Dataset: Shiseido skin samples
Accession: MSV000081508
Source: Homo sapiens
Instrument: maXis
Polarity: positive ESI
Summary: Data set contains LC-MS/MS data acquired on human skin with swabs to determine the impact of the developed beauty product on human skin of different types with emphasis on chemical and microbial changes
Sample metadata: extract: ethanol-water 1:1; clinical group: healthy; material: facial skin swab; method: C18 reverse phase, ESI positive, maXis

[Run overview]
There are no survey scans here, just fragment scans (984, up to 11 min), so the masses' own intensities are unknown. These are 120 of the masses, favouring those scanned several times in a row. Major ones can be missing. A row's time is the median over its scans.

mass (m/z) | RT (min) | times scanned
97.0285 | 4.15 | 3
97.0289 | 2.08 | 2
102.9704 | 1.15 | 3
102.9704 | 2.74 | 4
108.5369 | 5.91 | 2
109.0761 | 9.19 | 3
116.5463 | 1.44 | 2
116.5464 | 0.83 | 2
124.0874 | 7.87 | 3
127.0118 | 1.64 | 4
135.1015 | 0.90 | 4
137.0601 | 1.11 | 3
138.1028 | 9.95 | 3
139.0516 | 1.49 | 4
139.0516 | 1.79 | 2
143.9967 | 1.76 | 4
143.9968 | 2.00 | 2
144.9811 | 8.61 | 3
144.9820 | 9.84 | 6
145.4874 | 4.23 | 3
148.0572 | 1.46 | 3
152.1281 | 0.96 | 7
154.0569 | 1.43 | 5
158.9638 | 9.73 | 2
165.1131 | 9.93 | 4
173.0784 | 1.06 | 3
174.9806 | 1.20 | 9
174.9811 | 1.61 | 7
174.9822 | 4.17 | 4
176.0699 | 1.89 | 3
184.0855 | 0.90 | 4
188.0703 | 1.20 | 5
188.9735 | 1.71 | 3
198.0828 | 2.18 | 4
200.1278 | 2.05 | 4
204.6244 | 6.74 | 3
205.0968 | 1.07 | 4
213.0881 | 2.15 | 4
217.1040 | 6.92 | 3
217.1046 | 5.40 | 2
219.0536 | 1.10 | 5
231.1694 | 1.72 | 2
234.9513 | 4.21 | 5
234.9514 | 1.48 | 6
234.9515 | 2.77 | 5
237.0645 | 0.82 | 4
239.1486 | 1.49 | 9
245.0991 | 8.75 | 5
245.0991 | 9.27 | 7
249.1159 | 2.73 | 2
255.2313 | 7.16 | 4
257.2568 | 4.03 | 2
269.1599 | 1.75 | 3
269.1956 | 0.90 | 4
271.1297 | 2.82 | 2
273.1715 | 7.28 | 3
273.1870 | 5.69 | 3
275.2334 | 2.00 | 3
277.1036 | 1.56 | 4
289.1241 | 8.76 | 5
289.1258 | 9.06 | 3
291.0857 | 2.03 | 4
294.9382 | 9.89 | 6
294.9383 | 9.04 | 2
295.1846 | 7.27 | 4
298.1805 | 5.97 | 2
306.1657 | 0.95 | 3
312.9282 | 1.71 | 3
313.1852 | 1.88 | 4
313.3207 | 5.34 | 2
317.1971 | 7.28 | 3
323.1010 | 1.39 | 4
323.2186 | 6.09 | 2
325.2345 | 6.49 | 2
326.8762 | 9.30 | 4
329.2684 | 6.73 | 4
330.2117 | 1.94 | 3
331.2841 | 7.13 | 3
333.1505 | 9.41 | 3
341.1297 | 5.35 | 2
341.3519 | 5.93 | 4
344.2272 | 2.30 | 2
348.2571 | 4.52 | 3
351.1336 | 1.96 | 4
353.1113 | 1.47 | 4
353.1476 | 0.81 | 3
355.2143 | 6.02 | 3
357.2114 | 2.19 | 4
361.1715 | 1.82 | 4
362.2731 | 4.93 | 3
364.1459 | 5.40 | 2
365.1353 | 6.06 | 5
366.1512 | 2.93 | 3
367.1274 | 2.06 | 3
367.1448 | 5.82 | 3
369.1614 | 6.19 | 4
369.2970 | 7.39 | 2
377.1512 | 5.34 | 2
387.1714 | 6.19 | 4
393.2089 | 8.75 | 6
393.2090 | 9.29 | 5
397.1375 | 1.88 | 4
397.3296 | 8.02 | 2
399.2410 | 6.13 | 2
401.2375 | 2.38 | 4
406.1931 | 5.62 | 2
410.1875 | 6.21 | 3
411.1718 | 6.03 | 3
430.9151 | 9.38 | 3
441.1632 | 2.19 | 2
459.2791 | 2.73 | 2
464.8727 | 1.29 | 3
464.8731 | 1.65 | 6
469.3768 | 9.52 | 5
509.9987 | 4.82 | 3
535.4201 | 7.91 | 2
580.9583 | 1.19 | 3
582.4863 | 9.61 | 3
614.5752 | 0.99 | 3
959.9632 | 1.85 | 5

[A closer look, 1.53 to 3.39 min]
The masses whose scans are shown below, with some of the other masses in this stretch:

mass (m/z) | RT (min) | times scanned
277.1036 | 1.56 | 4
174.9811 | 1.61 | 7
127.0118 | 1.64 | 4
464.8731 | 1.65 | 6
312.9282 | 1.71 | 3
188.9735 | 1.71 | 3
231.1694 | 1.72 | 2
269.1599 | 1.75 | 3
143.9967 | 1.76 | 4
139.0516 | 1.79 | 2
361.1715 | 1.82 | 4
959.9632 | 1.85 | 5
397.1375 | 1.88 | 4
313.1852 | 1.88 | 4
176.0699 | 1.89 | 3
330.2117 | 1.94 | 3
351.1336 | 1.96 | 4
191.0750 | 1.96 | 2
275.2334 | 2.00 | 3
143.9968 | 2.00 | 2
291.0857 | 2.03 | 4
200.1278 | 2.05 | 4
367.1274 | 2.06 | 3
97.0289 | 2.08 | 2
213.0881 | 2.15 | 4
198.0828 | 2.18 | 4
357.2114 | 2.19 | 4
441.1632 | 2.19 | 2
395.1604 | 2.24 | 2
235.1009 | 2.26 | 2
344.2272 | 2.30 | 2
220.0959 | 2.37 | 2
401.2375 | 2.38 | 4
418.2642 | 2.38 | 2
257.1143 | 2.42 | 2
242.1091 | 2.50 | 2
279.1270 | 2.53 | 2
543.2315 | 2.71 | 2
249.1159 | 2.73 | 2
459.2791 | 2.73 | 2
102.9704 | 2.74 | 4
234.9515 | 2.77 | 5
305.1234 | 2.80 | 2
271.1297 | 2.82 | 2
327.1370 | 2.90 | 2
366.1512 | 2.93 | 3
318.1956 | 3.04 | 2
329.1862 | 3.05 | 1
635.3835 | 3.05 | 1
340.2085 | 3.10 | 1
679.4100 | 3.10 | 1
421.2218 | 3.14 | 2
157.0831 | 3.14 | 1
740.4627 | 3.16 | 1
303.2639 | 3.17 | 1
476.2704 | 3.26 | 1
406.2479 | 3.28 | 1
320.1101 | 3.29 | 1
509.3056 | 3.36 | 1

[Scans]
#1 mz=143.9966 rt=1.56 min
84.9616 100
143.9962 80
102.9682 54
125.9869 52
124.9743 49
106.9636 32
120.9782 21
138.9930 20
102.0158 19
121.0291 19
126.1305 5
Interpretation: Likely inorganic or metal-containing ion. (p = 0.80)

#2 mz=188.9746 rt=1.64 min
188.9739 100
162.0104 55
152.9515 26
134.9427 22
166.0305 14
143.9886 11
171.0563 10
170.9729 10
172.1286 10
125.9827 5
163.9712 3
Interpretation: Likely inorganic or metal-containing ion. This scan alone may not settle the call. (p = 0.77)

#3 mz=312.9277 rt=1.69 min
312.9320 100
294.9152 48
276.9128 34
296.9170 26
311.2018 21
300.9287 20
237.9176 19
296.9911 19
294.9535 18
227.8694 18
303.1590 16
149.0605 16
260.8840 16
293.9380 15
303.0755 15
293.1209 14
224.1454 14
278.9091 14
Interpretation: Likely inorganic or metal-containing ion. This scan alone may not settle the call. (p = 0.63)

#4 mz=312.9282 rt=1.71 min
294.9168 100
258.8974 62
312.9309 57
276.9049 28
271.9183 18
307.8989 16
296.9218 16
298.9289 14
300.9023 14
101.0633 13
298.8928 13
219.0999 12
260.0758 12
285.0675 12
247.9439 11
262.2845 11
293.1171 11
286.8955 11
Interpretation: Losses from the precursor: H2O to 294.9168, 2 H2O to 276.9049, 3 H2O to 258.8974.

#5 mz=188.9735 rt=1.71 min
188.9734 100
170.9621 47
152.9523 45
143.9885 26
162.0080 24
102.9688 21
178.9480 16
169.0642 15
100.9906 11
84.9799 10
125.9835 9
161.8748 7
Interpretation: Likely inorganic or metal-containing ion. This scan alone may not settle the call. (p = 0.77)

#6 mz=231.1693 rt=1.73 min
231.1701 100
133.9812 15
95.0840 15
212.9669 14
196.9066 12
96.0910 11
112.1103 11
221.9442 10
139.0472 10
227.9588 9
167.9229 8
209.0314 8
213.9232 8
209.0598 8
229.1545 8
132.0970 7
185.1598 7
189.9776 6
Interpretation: Ion formula probably C11H23N2O3+. This scan alone may not settle the call.

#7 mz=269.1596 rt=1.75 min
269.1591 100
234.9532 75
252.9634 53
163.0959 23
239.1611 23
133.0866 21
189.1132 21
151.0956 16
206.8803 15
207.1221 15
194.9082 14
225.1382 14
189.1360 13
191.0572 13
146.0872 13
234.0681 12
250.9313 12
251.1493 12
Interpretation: Ion formula probably C11H25O7+. Another ion of the same compound would help confirm this. Much of the strong signal is not assigned to this ion.

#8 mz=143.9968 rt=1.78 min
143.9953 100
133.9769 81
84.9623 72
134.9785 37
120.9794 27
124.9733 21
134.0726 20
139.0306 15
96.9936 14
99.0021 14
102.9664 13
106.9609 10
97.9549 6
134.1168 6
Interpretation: Likely inorganic or metal-containing ion. This scan alone may not settle the call. (p = 0.78)

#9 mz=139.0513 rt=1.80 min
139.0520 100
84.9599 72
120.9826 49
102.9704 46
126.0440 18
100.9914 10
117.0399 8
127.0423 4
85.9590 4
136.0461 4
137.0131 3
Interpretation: Likely inorganic or metal-containing ion. (p = 0.80)

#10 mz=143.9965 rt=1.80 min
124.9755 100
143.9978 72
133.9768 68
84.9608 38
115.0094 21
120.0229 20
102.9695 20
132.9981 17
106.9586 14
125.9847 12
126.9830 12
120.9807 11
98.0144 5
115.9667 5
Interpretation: Likely inorganic or metal-containing ion. (p = 0.80)

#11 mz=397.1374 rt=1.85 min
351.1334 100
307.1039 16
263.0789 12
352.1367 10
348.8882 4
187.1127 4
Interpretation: Tentative formulas, best first: C16H21N4O8+ 0.08. Losses from the precursor: CH2O2 to 351.1334.

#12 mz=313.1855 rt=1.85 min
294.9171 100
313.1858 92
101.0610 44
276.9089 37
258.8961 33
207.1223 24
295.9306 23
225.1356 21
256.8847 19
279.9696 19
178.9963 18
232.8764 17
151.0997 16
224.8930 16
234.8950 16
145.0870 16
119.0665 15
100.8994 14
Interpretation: Composition C13H29O8+; not identified further. This scan alone may not settle the call. Much of the strong signal is not assigned to this ion.

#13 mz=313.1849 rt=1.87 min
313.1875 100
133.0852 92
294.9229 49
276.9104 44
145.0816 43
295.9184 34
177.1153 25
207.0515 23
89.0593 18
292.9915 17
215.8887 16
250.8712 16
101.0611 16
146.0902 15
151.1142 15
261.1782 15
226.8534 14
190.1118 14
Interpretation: Composition C13H29O8+; not identified further. This scan alone may not settle the call. Much of the strong signal is not assigned to this ion.

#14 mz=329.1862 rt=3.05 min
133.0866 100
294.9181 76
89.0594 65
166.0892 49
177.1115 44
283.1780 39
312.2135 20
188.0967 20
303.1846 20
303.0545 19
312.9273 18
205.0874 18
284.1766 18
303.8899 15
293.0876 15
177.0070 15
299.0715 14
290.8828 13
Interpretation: Ion formula probably C19H25N2O3+. This scan alone may not settle the call. Much of the strong signal is not assigned to this ion.

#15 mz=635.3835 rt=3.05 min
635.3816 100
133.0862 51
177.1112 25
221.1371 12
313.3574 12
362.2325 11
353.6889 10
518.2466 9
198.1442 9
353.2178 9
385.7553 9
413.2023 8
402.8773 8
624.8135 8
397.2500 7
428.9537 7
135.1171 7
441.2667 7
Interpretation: Likely HO-PEG14-OH, OCCOCCOCCOCCOCCOCCOCCOCCOCCOCCOCCOCCOCCOCCO (C28H58O15, [M+H]+).

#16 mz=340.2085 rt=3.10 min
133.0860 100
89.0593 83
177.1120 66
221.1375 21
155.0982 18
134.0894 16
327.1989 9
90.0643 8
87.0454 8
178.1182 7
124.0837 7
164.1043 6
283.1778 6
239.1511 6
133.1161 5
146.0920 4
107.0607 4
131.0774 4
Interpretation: By mass alone: 89.0593 C4H9O2+, 87.0454 C4H7O2+. Commonly read as 89.0593 (polyethylene glycol unit), though other structures fit.

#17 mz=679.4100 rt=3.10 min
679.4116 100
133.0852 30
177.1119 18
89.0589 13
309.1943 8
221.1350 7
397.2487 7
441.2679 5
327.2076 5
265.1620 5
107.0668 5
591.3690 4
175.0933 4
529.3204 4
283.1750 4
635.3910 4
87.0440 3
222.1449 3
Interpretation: Tentatively HO-PEG15-OH, OCCOCCOCCOCCOCCOCCOCCOCCOCCOCCOCCOCCOCCOCCOCCO (C30H62O16, [M+H]+). (p = 0.65). Likely class: Organooxygen compounds.
Candidates for C30H62O16 [M+H]+, with the chance of each: 0.65 HO-PEG15-OH, OCCOCCOCCOCCOCCOCCOCCOCCOCCOCCOCCOCCOCCOCCOCCO | 0.35 something else
Annotated peaks: 87.0440 = C4H7O2+ | 89.0589 = C4H9O2+ | 133.0852 = C6H13O3+ | 177.1119 = C8H17O4+ | 221.1350 = C17H17+ | 283.1750 = C12H27O7+ | 309.1943 = C14H29O7+ | 327.2076 = C25H27+ | 441.2679 = C20H41O10+ | 529.3204 = C24H49O12+ (C6H14O4 lost) | 635.3910 = C28H59O15+ (C2H4O lost) | 679.4116 = C30H63O16+ precursor

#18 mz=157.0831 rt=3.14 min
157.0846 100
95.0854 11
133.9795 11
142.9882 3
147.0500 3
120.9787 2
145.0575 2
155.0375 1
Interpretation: Likely inorganic or metal-containing ion. This scan alone may not settle the call. (p = 0.72)

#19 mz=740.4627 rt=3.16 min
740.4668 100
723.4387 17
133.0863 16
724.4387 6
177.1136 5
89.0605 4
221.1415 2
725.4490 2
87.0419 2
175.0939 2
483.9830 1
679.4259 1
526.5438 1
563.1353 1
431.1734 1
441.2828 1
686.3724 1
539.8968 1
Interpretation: Ion formula probably C32H70NO17+. (p = 0.75).
Annotated peaks: 89.0605 = C4H9O2+ | 133.0863 = C6H13O3+ | 177.1136 = C8H17O4+ | 723.4387 = C32H67O17+ (NH3 lost) | 724.4387 = C31H66NO17+ (CH4 lost) | 740.4668 = C32H70NO17+ precursor

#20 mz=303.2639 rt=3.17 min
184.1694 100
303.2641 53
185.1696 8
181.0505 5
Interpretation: Tentative formulas, best first: C16H35N2O3+ 0.11.

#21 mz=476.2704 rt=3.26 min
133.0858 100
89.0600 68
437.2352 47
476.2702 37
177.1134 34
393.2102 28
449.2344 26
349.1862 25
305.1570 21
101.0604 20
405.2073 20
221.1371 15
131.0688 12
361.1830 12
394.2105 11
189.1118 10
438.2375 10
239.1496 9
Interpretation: By mass alone: 89.0600 C4H9O2+. Commonly read as 89.0600 (polyethylene glycol unit), though other structures fit.

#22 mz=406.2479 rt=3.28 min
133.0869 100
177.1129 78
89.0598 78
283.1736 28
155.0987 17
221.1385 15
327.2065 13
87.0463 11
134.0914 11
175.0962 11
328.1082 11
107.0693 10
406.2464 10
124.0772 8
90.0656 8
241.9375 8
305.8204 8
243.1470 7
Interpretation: By mass alone: 107.0693 C4H11O3+, 89.0598 C4H9O2+. Commonly read as 89.0598 (polyethylene glycol unit), though other structures fit.

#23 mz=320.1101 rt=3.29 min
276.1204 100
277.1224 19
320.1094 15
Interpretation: Ion formula probably C14H19NNaO6+. Another ion of the same compound would help confirm this. (p = 0.80).
Annotated peaks: 276.1204 = C13H19NNaO4+ (CO2 lost) | 320.1094 = C14H19NNaO6+ precursor

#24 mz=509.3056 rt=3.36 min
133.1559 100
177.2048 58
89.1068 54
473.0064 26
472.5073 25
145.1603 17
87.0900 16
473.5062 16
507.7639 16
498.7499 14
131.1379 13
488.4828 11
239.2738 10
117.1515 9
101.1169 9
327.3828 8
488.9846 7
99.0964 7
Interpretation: By mass alone: 145.1603 C9H21O+, 89.1068 C4H13N2+, 87.0900 C4H11N2+.

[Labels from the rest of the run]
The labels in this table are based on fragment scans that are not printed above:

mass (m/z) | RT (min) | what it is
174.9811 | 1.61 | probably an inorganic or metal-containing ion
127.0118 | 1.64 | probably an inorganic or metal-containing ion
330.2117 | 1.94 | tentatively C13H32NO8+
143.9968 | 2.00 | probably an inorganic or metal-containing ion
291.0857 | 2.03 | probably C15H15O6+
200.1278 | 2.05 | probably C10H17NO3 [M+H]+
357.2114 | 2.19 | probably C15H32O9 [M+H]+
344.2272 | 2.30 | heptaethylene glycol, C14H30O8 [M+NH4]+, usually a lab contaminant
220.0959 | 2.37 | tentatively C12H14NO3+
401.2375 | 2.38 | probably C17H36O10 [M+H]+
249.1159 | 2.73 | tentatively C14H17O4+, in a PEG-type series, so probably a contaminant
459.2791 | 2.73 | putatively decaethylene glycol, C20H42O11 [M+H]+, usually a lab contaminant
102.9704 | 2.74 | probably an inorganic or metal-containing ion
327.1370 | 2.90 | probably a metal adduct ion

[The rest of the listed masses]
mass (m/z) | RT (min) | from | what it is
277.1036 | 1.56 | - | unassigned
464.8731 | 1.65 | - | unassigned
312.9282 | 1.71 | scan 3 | probably an inorganic or metal-containing ion
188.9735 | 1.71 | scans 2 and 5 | probably an inorganic or metal-containing ion
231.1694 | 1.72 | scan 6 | tentatively C11H23N2O3+
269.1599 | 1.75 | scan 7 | tentatively C11H25O7+ (the spectrum may be mixed)
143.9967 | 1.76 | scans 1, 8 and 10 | probably an inorganic or metal-containing ion
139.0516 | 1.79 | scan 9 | probably an inorganic or metal-containing ion
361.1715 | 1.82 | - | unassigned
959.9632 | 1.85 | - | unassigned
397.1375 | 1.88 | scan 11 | unassigned
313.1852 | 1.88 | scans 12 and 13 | probably C13H29O8+ (the spectrum may be mixed)
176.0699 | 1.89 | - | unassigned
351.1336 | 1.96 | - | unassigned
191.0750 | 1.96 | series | likely an ethoxylated polymer, in a series with steps of C2H4O
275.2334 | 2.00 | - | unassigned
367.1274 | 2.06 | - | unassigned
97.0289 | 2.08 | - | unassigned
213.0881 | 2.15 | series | likely an ethoxylated polymer, in a series with steps of C2H4O
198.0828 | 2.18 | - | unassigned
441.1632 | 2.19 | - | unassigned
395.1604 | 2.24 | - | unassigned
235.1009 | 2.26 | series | likely an ethoxylated polymer, in a series with steps of C2H4O
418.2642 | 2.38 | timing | probably [M+NH4]+ of the molecule that gives 401.2375 (C17H36O10)
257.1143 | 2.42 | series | likely an ethoxylated polymer, in a series with steps of C2H4O
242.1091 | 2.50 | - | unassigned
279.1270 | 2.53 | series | likely an ethoxylated polymer, in a series with steps of C2H4O
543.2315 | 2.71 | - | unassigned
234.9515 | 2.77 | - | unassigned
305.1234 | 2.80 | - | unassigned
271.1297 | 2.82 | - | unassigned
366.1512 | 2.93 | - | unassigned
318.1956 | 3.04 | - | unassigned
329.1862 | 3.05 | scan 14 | tentatively C19H25N2O3+ (the spectrum may be mixed)
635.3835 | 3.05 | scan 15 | likely HO-PEG14-OH, C28H58O15 [M+H]+, usually a lab contaminant
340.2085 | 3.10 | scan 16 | unassigned
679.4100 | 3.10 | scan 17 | tentatively HO-PEG15-OH, C30H62O16 [M+H]+, usually a lab contaminant
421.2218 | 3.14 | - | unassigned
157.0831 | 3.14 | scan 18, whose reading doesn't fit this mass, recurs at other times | unassigned (perhaps background, or a peak's tail)
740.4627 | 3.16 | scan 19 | tentatively C32H70NO17+
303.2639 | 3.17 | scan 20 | unassigned
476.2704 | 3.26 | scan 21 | unassigned
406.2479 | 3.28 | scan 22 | unassigned
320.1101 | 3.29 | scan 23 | tentatively C14H19NNaO6+
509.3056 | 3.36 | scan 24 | unassigned

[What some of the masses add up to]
- At 2.38 min, 2 masses probably come from one molecule, C17H36O10: 401.2375 [M+H]+ and 418.2642 [M+NH4]+.